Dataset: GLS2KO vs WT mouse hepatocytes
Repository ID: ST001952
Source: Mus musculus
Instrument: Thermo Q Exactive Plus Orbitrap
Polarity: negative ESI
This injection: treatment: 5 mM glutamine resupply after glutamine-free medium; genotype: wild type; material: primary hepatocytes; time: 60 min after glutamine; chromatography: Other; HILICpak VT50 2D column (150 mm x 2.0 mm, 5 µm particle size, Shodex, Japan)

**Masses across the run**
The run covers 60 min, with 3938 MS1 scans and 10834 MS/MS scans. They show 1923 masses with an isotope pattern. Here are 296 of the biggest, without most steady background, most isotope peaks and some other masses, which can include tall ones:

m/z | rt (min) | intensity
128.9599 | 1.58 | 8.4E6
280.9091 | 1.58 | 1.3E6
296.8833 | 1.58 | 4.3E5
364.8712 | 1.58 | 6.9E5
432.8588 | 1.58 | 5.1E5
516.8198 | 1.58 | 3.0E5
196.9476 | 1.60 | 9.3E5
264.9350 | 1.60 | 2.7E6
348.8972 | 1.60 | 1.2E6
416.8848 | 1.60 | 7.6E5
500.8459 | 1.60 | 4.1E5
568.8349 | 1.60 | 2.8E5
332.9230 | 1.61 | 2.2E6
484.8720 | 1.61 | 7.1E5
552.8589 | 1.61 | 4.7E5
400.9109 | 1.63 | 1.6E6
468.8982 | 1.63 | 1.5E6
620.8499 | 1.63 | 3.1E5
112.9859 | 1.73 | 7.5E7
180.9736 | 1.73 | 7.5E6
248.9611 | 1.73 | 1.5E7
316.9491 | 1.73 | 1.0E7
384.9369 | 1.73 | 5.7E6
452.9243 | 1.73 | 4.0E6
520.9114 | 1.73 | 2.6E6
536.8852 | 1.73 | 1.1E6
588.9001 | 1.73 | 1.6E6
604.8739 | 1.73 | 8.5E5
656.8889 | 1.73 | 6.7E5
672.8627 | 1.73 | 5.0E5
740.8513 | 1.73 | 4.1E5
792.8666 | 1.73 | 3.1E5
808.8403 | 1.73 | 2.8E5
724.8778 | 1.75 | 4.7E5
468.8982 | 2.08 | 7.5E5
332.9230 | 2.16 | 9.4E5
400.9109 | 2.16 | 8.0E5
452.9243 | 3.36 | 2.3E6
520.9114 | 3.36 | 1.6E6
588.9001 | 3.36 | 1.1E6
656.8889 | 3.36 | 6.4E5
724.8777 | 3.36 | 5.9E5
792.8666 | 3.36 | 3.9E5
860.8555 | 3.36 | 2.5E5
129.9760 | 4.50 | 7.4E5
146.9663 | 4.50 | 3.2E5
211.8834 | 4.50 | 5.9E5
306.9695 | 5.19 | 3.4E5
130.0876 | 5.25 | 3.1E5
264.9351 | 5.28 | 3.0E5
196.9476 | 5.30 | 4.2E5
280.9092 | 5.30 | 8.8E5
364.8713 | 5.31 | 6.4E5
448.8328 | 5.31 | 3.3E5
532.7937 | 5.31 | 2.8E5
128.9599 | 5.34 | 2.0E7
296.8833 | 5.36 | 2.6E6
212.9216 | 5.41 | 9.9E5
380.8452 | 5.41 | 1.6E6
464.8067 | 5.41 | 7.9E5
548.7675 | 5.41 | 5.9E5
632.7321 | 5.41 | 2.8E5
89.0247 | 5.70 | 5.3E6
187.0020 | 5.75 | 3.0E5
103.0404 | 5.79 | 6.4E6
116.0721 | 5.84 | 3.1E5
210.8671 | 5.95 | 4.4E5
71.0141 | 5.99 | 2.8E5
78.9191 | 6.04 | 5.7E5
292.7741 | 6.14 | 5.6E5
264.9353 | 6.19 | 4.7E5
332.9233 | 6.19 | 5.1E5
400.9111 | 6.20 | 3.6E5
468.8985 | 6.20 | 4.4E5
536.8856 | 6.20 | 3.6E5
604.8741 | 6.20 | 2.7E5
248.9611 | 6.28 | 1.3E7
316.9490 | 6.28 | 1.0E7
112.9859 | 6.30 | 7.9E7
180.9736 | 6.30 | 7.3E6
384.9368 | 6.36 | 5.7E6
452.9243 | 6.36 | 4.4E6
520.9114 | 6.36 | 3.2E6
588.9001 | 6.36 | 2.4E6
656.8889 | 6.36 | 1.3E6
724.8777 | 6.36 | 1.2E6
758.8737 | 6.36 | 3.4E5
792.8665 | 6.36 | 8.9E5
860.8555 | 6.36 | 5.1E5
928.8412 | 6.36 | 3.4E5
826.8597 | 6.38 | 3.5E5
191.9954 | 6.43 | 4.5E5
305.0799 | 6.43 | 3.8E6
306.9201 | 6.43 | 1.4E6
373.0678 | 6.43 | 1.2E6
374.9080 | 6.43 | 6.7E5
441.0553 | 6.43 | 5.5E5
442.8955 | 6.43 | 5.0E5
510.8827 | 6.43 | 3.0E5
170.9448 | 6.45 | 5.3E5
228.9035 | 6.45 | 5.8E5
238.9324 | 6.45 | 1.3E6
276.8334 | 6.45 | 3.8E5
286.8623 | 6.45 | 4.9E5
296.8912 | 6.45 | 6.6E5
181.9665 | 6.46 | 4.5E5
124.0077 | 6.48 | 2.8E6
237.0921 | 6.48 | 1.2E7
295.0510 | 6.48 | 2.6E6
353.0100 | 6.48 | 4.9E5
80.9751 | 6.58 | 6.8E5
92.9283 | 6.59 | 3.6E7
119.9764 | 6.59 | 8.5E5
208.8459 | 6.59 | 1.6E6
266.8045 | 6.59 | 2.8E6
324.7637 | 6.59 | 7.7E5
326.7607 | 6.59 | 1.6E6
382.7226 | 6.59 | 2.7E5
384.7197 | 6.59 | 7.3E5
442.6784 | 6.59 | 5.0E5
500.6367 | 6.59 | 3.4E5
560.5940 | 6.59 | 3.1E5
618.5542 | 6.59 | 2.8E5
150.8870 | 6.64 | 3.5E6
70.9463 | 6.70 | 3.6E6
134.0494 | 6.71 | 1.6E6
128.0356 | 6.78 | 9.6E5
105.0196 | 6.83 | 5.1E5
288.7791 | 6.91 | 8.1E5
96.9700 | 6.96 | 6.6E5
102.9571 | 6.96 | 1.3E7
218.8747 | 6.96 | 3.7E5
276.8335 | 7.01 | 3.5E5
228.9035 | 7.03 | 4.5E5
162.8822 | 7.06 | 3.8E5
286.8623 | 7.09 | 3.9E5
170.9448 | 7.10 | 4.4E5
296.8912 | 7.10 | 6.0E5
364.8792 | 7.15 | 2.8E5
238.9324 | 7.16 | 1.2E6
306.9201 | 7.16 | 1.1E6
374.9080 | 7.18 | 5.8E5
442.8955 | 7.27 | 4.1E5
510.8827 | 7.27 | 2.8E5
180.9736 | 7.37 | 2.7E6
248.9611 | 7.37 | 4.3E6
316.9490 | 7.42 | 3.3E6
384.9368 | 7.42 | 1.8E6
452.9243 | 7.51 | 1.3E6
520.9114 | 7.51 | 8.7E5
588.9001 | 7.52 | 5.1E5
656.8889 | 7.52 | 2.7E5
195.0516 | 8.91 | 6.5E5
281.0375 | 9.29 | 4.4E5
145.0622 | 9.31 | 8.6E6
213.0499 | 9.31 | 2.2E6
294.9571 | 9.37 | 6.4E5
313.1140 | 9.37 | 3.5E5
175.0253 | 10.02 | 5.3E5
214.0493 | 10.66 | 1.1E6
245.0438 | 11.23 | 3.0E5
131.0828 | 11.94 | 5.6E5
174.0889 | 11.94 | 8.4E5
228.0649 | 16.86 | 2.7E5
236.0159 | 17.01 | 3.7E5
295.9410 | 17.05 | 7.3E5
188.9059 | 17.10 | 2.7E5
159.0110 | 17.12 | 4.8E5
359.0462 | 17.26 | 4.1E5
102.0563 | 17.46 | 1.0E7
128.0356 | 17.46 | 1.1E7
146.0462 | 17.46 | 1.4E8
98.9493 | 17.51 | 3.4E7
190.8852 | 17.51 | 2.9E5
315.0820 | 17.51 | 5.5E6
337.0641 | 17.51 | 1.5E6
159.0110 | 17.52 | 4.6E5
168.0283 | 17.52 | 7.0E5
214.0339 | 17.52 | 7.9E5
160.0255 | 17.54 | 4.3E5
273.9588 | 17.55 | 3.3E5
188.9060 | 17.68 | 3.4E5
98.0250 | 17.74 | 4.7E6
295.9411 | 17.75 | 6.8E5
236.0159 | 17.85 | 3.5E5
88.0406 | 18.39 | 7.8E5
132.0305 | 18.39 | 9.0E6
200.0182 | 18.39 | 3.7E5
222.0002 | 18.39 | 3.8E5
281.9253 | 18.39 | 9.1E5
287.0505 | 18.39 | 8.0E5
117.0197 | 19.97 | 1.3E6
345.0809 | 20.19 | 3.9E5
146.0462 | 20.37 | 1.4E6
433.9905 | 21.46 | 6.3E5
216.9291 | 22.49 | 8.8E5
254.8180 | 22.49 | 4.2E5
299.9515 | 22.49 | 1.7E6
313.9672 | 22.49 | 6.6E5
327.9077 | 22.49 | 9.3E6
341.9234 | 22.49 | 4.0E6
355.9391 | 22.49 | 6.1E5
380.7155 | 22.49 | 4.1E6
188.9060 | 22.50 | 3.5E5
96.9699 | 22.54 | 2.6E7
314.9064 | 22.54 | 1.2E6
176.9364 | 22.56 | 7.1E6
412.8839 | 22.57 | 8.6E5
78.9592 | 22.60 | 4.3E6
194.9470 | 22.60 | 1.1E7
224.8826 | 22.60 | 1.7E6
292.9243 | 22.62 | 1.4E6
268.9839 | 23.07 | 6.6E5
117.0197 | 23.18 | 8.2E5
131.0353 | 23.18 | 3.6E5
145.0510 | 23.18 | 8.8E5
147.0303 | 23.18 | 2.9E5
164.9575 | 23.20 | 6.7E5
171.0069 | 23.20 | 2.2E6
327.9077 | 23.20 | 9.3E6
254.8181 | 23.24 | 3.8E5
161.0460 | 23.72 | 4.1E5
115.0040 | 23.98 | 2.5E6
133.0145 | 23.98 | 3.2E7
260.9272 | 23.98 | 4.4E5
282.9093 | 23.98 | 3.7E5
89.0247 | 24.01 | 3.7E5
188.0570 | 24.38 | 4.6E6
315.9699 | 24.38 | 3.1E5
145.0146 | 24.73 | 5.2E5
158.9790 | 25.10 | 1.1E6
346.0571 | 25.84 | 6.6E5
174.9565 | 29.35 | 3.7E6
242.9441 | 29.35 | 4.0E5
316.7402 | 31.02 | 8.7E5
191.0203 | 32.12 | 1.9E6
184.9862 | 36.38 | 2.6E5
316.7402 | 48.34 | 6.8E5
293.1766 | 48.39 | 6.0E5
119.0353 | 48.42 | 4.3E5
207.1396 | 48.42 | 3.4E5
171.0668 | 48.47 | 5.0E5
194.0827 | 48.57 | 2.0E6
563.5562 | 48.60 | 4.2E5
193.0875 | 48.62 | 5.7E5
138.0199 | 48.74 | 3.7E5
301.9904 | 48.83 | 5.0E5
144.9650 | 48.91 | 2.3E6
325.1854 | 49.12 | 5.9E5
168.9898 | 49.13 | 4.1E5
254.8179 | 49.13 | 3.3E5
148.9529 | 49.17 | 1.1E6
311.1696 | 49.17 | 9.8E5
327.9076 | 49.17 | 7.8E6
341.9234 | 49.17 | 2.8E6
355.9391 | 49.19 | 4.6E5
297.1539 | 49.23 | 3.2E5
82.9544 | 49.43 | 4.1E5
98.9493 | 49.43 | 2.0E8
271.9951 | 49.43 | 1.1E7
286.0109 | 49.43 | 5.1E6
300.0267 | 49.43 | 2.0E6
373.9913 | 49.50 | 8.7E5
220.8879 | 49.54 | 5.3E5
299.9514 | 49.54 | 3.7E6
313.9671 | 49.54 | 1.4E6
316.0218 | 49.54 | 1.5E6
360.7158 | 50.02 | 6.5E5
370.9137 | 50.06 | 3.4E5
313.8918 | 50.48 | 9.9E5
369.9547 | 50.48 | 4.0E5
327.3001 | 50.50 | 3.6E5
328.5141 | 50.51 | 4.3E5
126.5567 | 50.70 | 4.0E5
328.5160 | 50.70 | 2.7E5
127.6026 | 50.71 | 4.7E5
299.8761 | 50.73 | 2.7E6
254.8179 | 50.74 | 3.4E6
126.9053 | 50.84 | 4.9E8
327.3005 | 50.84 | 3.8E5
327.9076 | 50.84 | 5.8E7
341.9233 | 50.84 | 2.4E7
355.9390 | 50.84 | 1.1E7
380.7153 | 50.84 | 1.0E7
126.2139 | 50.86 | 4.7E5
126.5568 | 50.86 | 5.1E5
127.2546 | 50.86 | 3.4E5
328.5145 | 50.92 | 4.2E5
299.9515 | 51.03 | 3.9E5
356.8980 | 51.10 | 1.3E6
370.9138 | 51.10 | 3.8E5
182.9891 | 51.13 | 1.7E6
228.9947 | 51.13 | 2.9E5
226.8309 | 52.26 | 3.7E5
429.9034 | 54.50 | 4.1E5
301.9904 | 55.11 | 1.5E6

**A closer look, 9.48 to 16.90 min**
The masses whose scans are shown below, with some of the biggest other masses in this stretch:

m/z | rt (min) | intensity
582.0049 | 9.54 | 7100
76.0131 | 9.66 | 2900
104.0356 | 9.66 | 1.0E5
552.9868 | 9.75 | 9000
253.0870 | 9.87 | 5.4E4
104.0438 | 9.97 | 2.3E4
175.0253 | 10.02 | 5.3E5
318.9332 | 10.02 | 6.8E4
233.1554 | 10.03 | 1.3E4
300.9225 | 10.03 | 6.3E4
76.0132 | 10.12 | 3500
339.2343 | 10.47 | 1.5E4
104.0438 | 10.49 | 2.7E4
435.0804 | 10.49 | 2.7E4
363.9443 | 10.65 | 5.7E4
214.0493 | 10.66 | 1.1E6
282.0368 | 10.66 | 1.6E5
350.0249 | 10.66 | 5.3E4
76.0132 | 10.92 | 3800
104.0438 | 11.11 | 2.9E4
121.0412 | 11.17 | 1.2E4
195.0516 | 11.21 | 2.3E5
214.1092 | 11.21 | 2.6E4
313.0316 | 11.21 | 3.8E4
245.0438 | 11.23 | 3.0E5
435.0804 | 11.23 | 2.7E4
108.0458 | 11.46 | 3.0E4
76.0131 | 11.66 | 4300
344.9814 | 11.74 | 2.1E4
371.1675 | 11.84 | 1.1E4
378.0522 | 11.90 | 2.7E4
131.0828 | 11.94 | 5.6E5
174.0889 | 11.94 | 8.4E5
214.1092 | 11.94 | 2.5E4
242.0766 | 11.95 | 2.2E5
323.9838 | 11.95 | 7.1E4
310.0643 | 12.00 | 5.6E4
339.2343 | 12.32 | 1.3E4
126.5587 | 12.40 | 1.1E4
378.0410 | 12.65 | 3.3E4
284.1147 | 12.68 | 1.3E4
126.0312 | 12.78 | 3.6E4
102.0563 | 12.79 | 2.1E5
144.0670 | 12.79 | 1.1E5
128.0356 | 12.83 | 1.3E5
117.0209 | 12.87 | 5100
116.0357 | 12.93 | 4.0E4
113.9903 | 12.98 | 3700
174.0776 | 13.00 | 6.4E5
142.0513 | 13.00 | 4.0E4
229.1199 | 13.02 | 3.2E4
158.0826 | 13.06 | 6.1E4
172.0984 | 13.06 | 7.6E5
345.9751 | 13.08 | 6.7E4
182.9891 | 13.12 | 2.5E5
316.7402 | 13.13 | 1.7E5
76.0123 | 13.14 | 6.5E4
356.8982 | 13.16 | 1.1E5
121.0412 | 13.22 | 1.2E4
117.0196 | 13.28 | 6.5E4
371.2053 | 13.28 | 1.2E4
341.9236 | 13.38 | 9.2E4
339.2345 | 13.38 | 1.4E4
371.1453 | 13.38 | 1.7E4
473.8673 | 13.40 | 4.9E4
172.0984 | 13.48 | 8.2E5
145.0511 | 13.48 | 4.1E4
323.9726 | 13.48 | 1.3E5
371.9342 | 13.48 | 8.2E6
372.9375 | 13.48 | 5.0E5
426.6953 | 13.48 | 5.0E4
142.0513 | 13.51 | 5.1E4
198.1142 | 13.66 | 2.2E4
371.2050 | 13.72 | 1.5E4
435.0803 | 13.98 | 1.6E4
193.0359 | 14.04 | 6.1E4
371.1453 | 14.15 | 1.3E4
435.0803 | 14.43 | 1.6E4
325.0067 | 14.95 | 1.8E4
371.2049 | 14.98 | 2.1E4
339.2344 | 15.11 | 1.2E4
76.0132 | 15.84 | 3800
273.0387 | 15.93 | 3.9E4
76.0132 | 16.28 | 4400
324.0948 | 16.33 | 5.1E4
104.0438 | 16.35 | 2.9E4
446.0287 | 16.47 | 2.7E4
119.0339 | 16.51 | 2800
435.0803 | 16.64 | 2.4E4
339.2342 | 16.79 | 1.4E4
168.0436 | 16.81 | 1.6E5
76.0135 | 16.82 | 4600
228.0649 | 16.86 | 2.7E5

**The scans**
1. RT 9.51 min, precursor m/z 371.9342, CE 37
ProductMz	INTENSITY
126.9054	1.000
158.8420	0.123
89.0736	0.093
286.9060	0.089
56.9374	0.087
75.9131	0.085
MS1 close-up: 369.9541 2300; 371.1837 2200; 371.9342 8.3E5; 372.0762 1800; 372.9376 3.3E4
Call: Likely inorganic or metal-containing ion.

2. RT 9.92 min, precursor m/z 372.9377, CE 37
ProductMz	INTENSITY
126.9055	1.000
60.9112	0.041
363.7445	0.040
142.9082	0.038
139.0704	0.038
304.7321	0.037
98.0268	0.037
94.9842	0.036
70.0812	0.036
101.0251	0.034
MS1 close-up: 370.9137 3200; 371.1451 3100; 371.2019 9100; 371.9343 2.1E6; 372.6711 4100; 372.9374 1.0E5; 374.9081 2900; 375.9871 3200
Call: Likely inorganic or metal-containing ion.

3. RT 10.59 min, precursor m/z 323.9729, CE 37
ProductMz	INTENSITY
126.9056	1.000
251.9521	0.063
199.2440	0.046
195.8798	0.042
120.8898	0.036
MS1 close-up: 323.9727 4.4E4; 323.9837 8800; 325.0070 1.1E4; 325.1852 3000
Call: Likely inorganic or metal-containing ion.

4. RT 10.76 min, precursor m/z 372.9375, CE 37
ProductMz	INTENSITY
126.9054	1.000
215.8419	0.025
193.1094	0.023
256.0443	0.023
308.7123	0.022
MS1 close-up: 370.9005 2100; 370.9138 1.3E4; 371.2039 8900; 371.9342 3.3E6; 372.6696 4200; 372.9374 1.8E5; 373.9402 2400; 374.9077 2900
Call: Likely inorganic or metal-containing ion.

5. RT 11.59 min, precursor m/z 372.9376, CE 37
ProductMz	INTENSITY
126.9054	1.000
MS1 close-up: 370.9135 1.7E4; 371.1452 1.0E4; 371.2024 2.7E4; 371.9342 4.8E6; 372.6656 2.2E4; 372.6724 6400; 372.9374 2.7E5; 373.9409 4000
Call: Likely inorganic or metal-containing ion.

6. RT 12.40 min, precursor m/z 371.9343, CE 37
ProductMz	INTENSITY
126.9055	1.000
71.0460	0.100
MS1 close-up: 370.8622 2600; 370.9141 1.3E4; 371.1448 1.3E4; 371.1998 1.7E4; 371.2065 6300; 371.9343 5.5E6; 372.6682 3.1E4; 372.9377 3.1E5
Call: Likely inorganic or metal-containing ion.

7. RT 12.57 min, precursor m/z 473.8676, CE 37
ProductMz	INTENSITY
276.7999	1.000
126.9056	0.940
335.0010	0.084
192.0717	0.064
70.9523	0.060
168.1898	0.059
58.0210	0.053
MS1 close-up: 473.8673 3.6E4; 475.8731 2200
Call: Likely inorganic or metal-containing ion.

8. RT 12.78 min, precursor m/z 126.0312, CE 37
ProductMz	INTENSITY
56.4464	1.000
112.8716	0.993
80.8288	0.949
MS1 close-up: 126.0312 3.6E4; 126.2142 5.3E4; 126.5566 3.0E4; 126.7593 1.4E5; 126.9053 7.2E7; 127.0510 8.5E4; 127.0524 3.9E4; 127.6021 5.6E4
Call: Tentative composition C4H4N3O2-. Another ion of the same compound would help confirm this. Some main peaks are unassigned, so the spectrum may be mixed. The spectrum may be mixed.

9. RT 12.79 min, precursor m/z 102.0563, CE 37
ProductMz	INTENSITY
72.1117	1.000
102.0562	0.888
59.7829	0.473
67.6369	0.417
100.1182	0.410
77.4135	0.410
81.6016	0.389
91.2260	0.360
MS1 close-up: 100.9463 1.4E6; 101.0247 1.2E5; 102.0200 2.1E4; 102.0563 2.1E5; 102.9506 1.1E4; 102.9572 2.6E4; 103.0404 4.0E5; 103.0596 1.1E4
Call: Ion formula C4H8NO2-; adduct and structure open. A better scan would help confirm this. Some main peaks are unassigned, so the spectrum may be mixed.

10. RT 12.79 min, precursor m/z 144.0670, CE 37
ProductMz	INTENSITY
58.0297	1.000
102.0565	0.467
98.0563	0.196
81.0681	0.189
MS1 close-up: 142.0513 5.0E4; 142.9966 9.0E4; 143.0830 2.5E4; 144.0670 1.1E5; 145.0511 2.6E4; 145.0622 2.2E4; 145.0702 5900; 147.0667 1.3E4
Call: Tentatively 4-acetamidobutanoate, CC(=O)NCCCC(=O)O or a related isomer (C6H11NO3, [M-H]-).
Assigned peaks:
  58.0297 C2H4NO- loss of C4H6O2
  102.0565 C4H8NO2- loss of C2H2O
Structure candidates for C6H11NO3 [M-H]-, most likely first:
  4-acetamidobutanoate, CC(=O)NCCCC(=O)O 0.48
  2-acetamidobutanoic acid, CCC(NC(C)=O)C(=O)O 0.07
  not listed 0.45

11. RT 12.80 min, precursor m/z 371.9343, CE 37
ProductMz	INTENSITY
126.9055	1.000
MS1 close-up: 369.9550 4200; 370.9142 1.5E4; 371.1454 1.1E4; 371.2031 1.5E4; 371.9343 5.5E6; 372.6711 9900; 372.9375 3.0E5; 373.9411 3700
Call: Likely inorganic or metal-containing ion.

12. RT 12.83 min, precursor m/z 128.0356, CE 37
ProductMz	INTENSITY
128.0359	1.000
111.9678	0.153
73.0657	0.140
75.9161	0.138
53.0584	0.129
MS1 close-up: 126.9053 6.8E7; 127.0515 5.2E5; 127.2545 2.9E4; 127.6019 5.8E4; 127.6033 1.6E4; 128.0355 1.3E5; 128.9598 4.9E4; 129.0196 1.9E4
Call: Tentative composition C5H6NO3-.

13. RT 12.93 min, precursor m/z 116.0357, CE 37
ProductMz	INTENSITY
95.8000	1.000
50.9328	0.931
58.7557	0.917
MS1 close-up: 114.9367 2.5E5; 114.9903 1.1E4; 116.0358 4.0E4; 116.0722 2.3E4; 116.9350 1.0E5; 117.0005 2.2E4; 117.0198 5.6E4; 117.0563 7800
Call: Tentative composition C4H6NO3-. A better scan would help confirm this. Some main peaks are unassigned, so the spectrum may be mixed.

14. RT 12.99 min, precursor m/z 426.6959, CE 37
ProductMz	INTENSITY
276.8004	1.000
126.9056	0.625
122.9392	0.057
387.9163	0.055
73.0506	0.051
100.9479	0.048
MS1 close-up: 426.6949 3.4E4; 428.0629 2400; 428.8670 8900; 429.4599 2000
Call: Likely inorganic or metal-containing ion.

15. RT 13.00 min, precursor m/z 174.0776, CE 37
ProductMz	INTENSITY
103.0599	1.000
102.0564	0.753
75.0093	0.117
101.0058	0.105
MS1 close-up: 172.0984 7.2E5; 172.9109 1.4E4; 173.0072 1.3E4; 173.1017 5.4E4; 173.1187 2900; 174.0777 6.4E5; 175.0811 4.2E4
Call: Likely formula C7H13NO4 ([M-H]-, ion C7H12NO4-). Some main peaks are unassigned, so the spectrum may be mixed.

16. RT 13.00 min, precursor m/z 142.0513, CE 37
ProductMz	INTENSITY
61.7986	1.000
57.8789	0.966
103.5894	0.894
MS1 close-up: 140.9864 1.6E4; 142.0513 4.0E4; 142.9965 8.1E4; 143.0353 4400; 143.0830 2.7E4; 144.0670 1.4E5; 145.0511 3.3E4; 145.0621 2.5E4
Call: Tentative composition C6H8NO3-. Another ion of the same compound would help confirm this. Some main peaks are unassigned, so the spectrum may be mixed.

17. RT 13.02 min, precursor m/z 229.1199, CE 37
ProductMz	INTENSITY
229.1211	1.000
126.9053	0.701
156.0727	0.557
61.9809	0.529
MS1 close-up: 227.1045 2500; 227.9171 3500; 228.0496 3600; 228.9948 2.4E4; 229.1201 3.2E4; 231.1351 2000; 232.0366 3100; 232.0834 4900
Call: Tentative composition C10H17N2O4-. Some main peaks are unassigned, so the spectrum may be mixed.

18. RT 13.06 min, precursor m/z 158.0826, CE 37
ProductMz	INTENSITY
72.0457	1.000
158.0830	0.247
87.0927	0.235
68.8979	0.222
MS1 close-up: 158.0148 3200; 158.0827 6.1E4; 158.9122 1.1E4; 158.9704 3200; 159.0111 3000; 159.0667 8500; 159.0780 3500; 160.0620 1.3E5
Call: Likely formula C7H13NO3 ([M-H]-, ion C7H12NO3-).
Assigned peaks:
  72.0457 C3H6NO- loss of C4H6O2
  158.0830 C7H12NO3- precursor

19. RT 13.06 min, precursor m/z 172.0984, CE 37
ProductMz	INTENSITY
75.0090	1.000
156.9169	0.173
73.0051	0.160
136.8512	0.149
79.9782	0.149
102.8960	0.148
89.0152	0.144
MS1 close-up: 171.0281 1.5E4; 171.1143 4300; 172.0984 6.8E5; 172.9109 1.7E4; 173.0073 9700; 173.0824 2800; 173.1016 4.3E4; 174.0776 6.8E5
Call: Likely formula C8H15NO3 ([M-H]-, ion C8H14NO3-).
Assigned peaks:
  75.0090 C2H3O3- loss of C6H11N

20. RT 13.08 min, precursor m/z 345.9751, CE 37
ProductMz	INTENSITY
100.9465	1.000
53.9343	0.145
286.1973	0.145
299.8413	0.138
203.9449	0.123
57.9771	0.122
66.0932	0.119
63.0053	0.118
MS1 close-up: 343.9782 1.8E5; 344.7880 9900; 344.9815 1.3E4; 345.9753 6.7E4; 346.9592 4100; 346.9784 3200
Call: Likely inorganic or metal-containing ion.

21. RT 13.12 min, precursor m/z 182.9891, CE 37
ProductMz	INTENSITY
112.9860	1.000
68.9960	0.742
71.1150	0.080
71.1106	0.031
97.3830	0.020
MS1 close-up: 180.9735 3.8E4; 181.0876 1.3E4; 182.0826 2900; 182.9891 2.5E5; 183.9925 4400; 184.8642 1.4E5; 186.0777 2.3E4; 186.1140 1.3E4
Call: Ion formula C3HF6O2-; adduct and structure open.
Assigned peaks:
  68.9960 CF3-
  112.9860 C2F3O2- loss of CHF3

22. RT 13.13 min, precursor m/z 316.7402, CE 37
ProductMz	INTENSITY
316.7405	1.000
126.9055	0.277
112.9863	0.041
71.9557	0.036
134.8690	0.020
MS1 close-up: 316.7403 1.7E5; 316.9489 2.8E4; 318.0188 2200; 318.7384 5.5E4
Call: Likely inorganic or metal-containing ion.

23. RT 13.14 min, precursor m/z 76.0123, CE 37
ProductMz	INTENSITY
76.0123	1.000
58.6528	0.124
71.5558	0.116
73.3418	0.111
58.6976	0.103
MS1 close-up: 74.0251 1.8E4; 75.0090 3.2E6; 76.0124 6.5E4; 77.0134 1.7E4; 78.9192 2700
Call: Ion formula C2H3O3-; adduct and structure open. What was isolated is the M+1 isotope of that ion.

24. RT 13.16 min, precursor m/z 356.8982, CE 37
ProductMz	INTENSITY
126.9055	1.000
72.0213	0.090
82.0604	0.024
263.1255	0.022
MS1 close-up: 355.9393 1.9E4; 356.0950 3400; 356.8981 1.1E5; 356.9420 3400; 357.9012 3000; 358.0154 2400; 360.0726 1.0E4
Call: Likely inorganic or metal-containing ion.

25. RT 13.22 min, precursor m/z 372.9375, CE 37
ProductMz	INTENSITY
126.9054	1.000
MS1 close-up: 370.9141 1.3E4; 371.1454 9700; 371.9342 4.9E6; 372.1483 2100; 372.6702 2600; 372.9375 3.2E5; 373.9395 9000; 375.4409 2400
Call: Likely inorganic or metal-containing ion.

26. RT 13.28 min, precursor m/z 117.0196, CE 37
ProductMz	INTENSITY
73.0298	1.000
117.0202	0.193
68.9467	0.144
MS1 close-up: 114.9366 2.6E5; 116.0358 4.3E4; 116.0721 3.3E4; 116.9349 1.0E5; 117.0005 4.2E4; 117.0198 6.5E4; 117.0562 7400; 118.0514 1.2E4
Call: Ion formula C4H5O4-; adduct and structure open. A better scan would help confirm this. The spectrum may be mixed.
Assigned peaks:
  73.0298 C3H5O2- loss of CO2
  117.0202 C4H5O4- precursor

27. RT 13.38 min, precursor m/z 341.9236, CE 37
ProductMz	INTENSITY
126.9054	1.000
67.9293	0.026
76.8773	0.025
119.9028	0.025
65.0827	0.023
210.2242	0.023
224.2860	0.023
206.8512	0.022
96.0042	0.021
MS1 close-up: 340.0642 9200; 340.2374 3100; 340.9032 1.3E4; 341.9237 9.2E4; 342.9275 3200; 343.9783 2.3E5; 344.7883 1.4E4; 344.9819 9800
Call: Likely inorganic or metal-containing ion.

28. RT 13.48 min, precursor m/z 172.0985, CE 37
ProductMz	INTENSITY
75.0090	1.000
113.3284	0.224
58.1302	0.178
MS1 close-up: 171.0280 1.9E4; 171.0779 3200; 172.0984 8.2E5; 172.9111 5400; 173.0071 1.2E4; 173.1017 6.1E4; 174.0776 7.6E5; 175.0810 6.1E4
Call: Likely formula C8H15NO3 ([M-H]-, ion C8H14NO3-). A better scan would help confirm this.
Assigned peaks:
  75.0090 C2H3O3- loss of C6H11N

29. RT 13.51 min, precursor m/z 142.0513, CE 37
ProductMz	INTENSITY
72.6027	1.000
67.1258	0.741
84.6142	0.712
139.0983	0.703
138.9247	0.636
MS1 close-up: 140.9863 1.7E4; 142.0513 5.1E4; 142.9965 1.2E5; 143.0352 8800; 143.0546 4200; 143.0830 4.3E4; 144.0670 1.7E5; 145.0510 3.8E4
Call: Ion formula C6H8NO3-; adduct and structure open. Another ion of the same compound would help confirm this. Some main peaks are unassigned, so the spectrum may be mixed.

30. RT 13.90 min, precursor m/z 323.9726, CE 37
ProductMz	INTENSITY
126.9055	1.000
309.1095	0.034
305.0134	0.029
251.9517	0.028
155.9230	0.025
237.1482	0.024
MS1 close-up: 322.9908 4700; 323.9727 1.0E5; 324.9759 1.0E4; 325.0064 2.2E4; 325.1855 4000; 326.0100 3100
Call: Likely inorganic or metal-containing ion.

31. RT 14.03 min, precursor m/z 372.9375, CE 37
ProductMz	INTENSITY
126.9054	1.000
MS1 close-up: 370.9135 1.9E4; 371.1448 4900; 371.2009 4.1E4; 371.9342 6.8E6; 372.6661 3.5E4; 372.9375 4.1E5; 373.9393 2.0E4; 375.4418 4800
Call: Likely inorganic or metal-containing ion.

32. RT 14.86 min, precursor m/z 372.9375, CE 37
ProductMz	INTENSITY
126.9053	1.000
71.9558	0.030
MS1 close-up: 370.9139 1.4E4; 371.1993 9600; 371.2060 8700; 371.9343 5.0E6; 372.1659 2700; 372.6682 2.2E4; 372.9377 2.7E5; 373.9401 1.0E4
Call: Likely inorganic or metal-containing ion.

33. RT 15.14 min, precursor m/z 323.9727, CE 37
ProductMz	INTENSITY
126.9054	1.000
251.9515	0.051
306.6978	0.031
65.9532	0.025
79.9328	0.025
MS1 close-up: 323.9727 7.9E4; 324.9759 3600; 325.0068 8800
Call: Likely inorganic or metal-containing ion.

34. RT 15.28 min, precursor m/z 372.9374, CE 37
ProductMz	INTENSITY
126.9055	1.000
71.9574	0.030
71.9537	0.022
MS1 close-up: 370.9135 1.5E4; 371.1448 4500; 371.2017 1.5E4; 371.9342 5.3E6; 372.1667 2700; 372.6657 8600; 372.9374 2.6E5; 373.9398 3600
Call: Likely inorganic or metal-containing ion.

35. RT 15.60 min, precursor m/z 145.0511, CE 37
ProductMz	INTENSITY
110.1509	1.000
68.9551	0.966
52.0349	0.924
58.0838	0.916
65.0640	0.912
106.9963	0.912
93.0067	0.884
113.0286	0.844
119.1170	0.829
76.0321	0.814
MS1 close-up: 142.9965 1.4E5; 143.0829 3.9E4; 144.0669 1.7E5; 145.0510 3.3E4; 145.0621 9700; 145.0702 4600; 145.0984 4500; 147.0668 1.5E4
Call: Ion formula C6H9O4-; adduct and structure open. Some main peaks are unassigned, so the spectrum may be mixed.

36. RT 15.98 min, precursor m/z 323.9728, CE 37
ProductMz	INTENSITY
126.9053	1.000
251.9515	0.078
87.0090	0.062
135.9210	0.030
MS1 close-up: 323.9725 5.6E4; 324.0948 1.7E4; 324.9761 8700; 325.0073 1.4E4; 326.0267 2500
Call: Likely inorganic or metal-containing ion.

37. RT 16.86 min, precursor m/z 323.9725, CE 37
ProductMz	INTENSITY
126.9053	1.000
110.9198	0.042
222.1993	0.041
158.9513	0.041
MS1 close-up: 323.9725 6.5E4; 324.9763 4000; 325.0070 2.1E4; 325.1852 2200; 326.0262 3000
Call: Likely inorganic or metal-containing ion.

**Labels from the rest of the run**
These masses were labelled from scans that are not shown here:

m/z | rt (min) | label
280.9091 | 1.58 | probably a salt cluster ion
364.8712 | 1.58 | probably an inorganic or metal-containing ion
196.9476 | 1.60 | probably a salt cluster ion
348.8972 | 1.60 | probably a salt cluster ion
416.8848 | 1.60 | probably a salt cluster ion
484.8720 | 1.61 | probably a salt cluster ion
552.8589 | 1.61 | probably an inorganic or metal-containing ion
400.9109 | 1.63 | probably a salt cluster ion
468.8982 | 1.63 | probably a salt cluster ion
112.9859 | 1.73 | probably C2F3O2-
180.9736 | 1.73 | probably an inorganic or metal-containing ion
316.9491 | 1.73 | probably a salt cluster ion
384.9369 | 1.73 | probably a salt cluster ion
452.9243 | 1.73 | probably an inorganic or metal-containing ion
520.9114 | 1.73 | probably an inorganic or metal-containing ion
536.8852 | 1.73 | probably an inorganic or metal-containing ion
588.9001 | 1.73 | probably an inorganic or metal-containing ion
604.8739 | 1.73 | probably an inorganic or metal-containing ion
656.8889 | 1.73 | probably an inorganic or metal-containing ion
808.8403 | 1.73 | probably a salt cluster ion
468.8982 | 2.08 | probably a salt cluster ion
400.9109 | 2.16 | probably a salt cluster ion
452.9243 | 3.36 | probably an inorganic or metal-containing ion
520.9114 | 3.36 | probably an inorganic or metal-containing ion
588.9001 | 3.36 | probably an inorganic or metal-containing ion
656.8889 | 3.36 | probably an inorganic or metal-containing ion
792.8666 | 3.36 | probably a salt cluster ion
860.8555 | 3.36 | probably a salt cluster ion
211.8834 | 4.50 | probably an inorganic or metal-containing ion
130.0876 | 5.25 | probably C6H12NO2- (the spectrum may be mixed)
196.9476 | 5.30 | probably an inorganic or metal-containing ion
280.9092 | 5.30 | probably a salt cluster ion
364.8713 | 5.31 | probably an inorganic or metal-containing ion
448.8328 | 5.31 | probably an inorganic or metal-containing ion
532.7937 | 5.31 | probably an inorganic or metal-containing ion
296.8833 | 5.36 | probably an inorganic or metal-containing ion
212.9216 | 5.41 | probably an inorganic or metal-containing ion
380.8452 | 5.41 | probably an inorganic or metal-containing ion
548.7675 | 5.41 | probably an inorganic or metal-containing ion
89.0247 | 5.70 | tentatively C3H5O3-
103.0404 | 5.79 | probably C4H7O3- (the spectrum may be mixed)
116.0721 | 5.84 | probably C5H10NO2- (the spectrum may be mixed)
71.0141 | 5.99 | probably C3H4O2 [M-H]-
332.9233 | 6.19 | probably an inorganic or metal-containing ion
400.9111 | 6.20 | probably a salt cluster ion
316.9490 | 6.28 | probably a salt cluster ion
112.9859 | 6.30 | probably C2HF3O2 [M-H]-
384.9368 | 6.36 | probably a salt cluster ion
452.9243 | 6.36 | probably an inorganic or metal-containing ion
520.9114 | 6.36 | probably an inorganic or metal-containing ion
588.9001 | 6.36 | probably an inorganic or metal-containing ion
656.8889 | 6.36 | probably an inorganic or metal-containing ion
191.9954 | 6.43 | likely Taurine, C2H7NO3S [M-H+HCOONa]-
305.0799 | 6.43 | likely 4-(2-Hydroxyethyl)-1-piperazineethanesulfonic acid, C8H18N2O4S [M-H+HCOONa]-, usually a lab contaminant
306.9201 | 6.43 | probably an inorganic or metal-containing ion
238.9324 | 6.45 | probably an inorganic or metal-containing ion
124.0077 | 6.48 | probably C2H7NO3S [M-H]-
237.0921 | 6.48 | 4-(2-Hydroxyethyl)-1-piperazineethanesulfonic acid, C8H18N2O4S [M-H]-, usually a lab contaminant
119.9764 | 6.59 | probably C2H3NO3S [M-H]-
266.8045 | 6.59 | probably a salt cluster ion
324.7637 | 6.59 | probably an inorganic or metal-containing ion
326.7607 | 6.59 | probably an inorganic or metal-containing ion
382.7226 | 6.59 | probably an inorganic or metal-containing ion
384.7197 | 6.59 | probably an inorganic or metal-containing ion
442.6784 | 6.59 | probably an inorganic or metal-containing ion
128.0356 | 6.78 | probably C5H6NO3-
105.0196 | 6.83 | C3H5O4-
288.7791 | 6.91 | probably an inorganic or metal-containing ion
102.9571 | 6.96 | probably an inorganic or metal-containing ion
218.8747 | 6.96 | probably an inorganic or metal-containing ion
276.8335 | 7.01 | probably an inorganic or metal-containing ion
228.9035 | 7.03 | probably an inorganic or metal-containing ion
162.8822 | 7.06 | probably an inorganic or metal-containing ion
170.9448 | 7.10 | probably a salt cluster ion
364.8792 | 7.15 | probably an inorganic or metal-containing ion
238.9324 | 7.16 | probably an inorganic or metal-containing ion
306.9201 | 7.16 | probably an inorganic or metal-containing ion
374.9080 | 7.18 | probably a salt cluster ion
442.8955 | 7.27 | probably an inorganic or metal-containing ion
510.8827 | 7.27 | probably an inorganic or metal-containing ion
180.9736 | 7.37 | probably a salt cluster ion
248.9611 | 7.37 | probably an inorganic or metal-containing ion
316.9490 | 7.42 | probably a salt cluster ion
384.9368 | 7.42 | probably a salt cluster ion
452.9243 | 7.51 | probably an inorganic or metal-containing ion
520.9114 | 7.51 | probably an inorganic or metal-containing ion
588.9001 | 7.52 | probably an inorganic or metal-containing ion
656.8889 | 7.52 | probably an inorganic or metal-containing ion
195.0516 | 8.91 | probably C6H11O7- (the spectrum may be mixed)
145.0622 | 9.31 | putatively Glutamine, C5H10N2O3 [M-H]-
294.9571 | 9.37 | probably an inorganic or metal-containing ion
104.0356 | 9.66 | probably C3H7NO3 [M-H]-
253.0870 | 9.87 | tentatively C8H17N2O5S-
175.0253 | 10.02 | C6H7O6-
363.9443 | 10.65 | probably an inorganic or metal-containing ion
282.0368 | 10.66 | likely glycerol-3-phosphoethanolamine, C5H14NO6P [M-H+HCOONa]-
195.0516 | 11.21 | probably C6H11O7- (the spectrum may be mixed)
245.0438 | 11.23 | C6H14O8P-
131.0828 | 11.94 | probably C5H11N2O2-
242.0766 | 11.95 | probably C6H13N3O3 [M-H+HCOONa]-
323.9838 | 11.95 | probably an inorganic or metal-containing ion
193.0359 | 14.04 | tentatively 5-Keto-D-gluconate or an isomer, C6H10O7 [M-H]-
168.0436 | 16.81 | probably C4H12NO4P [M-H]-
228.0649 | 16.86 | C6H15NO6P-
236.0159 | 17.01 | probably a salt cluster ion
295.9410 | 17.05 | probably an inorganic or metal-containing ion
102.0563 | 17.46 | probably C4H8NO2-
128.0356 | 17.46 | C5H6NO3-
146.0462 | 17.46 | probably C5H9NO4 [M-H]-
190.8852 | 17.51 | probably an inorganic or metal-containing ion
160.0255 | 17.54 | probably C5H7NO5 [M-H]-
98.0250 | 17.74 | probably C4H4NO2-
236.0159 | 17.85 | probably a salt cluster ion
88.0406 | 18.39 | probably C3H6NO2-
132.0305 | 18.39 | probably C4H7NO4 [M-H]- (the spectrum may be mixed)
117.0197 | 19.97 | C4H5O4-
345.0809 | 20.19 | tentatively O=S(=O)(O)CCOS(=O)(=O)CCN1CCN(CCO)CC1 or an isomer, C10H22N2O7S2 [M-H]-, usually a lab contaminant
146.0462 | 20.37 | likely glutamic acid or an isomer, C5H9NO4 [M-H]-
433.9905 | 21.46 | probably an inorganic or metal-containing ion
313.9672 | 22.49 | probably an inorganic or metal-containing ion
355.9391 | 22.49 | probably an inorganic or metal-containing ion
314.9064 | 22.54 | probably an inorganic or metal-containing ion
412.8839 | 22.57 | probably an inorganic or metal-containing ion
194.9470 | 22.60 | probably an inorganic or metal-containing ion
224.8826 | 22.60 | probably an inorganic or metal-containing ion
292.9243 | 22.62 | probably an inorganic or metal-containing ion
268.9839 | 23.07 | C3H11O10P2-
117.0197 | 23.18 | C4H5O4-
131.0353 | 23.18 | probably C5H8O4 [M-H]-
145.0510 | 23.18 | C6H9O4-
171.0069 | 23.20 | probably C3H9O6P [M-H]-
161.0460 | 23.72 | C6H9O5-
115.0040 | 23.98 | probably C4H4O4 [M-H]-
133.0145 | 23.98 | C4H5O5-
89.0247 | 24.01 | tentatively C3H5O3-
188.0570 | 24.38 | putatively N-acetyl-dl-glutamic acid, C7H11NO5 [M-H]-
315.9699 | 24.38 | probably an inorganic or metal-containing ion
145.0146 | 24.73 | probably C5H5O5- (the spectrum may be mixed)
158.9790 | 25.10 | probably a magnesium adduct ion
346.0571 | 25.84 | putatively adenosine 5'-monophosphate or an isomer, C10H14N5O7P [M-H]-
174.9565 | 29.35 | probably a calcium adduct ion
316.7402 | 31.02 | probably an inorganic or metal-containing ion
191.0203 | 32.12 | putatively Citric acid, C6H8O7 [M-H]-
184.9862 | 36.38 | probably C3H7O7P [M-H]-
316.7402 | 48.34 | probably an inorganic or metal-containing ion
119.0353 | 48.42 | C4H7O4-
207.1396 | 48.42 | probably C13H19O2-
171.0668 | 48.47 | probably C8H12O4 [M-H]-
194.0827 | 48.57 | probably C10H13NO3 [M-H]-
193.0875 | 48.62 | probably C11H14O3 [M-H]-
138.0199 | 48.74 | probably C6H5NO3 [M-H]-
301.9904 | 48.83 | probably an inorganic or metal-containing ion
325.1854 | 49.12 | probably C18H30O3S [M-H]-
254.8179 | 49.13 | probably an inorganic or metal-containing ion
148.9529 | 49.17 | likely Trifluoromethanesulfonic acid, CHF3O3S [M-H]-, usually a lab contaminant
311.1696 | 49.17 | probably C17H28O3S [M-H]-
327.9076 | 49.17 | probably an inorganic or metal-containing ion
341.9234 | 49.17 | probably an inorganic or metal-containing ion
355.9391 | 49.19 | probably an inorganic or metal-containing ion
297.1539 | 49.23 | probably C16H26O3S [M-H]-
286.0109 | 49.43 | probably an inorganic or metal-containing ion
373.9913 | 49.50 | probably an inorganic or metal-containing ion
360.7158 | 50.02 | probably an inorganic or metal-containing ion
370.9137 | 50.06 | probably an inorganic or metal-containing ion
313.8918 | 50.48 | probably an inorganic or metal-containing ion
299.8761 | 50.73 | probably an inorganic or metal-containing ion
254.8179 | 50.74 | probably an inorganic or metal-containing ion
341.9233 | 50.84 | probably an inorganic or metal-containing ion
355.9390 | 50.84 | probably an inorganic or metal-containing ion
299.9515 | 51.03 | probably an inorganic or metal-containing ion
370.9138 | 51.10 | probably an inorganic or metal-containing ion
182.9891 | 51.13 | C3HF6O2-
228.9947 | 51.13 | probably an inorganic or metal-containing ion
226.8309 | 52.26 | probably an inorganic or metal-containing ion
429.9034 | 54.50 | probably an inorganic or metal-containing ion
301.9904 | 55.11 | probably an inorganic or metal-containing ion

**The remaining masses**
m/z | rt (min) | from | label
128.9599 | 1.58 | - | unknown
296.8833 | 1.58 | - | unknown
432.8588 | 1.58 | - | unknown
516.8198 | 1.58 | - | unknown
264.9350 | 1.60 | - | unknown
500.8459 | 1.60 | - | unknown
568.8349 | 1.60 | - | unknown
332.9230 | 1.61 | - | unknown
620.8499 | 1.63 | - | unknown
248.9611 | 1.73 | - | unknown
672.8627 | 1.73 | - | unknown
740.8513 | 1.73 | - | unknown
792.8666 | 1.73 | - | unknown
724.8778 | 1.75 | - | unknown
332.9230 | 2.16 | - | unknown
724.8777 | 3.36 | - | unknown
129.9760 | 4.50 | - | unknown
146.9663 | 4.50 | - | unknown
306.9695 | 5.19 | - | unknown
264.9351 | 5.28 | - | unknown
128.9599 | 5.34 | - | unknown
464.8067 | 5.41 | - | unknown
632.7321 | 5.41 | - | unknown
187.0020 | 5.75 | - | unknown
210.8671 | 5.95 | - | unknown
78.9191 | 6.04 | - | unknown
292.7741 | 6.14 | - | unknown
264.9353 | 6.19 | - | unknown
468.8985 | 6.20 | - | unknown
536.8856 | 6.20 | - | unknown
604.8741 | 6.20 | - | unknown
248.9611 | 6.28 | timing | probably [2M+Na-2H]- of the molecule that gives 112.9859 (C2HF3O2)
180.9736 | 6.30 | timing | probably [M-H+HCOONa]- of the molecule that gives 112.9859 (C2HF3O2)
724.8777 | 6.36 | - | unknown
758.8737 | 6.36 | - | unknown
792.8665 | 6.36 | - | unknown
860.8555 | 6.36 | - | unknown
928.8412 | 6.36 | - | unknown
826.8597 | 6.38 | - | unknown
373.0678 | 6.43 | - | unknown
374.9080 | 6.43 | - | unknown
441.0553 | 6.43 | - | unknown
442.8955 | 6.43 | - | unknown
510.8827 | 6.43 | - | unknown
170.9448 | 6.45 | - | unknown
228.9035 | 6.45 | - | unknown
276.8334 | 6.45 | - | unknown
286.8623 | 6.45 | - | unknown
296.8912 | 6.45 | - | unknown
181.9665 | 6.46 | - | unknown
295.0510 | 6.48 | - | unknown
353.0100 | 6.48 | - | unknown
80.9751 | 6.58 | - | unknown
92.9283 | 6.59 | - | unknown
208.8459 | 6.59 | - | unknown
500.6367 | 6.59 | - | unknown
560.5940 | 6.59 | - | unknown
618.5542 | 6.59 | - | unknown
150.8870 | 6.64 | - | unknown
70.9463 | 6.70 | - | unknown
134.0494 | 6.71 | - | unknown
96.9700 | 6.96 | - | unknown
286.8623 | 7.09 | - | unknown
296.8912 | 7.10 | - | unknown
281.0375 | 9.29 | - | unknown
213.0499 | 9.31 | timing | probably [M-H+HCOONa]- of the molecule that gives 145.0622 (putatively Glutamine)
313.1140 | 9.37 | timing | probably [2M+Na-2H]- of the molecule that gives 145.0622 (putatively Glutamine)
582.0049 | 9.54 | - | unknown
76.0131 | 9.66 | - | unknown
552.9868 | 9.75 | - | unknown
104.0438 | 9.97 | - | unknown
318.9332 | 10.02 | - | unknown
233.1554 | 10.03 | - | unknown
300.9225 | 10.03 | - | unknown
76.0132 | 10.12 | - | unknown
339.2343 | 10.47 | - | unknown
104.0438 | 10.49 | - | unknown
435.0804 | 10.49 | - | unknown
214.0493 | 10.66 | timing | probably [M-H]- of the molecule that gives 282.0368 (likely glycerol-3-phosphoethanolamine)
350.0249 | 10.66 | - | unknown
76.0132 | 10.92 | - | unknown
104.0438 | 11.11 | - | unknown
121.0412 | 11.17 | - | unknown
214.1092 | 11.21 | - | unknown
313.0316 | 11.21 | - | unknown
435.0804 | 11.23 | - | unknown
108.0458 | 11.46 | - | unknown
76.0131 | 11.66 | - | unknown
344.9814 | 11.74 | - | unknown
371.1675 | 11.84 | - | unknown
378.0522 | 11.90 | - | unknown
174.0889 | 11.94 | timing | probably [M-H]- of the molecule that gives 242.0766 (C6H13N3O3)
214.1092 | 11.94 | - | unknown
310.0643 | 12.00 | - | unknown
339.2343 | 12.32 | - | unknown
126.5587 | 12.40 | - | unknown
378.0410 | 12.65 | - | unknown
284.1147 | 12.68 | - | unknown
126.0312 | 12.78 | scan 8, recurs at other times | tentatively C4H4N3O2- (the spectrum may be mixed) (perhaps background, or a peak's tail)
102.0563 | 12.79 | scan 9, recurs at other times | probably C4H8NO2- (the spectrum may be mixed) (perhaps background, or a peak's tail)
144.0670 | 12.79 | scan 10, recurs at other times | tentatively 4-acetamidobutanoate or an isomer, C6H11NO3 [M-H]- (perhaps background, or a peak's tail)
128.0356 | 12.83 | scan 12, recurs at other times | tentatively C5H6NO3- (perhaps background, or a peak's tail)
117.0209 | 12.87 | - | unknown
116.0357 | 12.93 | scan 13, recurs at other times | tentatively C4H6NO3- (the spectrum may be mixed) (perhaps background, or a peak's tail)
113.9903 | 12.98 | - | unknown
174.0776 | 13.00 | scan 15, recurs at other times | probably C7H13NO4 [M-H]- (the spectrum may be mixed) (perhaps background, or a peak's tail)
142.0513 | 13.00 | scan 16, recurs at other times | tentatively C6H8NO3- (the spectrum may be mixed) (perhaps background, or a peak's tail)
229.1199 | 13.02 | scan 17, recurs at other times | tentatively C10H17N2O4- (the spectrum may be mixed) (perhaps background, or a peak's tail)
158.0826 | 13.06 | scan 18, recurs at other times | probably C7H13NO3 [M-H]- (perhaps background, or a peak's tail)
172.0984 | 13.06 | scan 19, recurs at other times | probably C8H15NO3 [M-H]- (perhaps background, or a peak's tail)
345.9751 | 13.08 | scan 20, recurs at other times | probably an inorganic or metal-containing ion (perhaps background, or a peak's tail)
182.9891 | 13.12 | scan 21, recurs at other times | C3HF6O2- (perhaps background, or a peak's tail)
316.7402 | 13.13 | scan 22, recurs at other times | probably an inorganic or metal-containing ion (perhaps background, or a peak's tail)
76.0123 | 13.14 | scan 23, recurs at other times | perhaps an isotope peak of C2H3O3- (perhaps background, or a peak's tail)
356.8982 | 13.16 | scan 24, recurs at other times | probably an inorganic or metal-containing ion (perhaps background, or a peak's tail)
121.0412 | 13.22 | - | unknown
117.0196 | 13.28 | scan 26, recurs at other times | probably C4H5O4- (the spectrum may be mixed) (perhaps background, or a peak's tail)
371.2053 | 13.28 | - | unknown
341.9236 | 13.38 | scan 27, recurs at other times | probably an inorganic or metal-containing ion (perhaps background, or a peak's tail)
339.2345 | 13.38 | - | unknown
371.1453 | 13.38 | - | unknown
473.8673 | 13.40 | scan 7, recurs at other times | probably an inorganic or metal-containing ion (perhaps background, or a peak's tail)
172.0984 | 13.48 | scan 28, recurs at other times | probably C8H15NO3 [M-H]- (perhaps background, or a peak's tail)
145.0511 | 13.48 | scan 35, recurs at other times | probably C6H9O4- (the spectrum may be mixed) (perhaps background, or a peak's tail)
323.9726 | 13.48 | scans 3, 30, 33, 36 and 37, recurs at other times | probably an inorganic or metal-containing ion (perhaps background, or a peak's tail)
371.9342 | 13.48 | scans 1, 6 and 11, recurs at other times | probably an inorganic or metal-containing ion (perhaps background, or a peak's tail)
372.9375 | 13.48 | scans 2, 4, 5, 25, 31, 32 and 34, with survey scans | probably an isotope peak of 371.9342
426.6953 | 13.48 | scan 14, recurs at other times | probably an inorganic or metal-containing ion (perhaps background, or a peak's tail)
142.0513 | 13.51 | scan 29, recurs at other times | probably C6H8NO3- (the spectrum may be mixed) (perhaps background, or a peak's tail)
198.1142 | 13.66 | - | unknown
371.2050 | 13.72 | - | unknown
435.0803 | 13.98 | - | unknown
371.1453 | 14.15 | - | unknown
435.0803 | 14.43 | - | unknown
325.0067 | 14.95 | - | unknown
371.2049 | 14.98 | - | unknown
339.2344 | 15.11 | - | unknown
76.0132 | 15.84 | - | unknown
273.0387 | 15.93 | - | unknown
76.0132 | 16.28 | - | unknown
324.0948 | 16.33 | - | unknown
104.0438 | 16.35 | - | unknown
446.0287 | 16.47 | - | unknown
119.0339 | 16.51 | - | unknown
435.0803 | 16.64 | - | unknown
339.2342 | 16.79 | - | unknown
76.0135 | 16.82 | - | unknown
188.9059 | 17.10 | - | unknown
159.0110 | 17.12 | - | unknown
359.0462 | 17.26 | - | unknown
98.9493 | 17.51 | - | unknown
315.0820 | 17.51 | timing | probably [2M+Na-2H]- of the molecule that gives 146.0462 (C5H9NO4)
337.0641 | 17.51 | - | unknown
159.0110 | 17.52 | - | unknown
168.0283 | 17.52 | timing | probably [M+Na-2H]- of the molecule that gives 146.0462 (C5H9NO4)
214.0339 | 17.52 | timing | probably [M-H+HCOONa]- of the molecule that gives 146.0462 (C5H9NO4)
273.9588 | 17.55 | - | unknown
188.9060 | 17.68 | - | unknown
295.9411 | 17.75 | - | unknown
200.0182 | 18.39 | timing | probably [M-H+HCOONa]- of the molecule that gives 132.0305 (C4H7NO4)
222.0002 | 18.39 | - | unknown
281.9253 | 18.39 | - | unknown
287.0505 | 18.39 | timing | probably [2M+Na-2H]- of the molecule that gives 132.0305 (C4H7NO4)
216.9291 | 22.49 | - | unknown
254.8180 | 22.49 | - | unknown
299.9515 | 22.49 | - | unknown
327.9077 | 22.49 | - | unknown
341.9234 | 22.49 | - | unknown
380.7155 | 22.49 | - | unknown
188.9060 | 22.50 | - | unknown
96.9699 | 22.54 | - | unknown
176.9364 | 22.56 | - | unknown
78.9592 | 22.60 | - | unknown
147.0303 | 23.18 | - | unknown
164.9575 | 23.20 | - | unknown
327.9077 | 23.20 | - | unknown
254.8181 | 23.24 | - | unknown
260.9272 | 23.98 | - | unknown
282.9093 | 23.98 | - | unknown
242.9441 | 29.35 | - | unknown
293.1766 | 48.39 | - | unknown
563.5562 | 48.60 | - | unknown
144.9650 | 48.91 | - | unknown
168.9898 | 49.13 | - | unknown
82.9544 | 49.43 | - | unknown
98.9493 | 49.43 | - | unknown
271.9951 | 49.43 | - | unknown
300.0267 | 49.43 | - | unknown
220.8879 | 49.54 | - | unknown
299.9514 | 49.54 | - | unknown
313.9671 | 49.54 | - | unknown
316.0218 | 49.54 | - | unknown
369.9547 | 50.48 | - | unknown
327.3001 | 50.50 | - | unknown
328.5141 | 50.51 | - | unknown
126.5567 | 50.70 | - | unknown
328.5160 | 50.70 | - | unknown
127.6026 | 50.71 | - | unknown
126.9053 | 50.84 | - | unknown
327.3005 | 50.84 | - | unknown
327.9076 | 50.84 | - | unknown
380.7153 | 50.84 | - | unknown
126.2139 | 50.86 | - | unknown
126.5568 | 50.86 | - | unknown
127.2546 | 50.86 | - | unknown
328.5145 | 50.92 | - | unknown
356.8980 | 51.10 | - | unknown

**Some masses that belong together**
- At 6.30 min, 3 masses probably come from one molecule, C2HF3O2: 112.9859 [M-H]-, 180.9736 [M-H+HCOONa]- and 248.9611 [2M+Na-2H]-.
- At 9.31 min, 3 masses probably come from one molecule, putatively Glutamine (C5H10N2O3): 145.0622 [M-H]-, 213.0499 [M-H+HCOONa]- and 313.1140 [2M+Na-2H]-.
- At 10.66 min, 2 masses probably come from one molecule, likely glycerol-3-phosphoethanolamine (C5H14NO6P): 282.0368 [M-H+HCOONa]- and 214.0493 [M-H]-.
- At 11.95 min, 2 masses probably come from one molecule, C6H13N3O3: 242.0766 [M-H+HCOONa]- and 174.0889 [M-H]-.
- At 17.46 min, 4 masses probably come from one molecule, C5H9NO4: 146.0462 [M-H]-, 168.0283 [M+Na-2H]-, 214.0339 [M-H+HCOONa]- and 315.0820 [2M+Na-2H]-.
- At 18.39 min, 3 masses probably come from one molecule, C4H7NO4: 132.0305 [M-H]-, 200.0182 [M-H+HCOONa]- and 287.0505 [2M+Na-2H]-.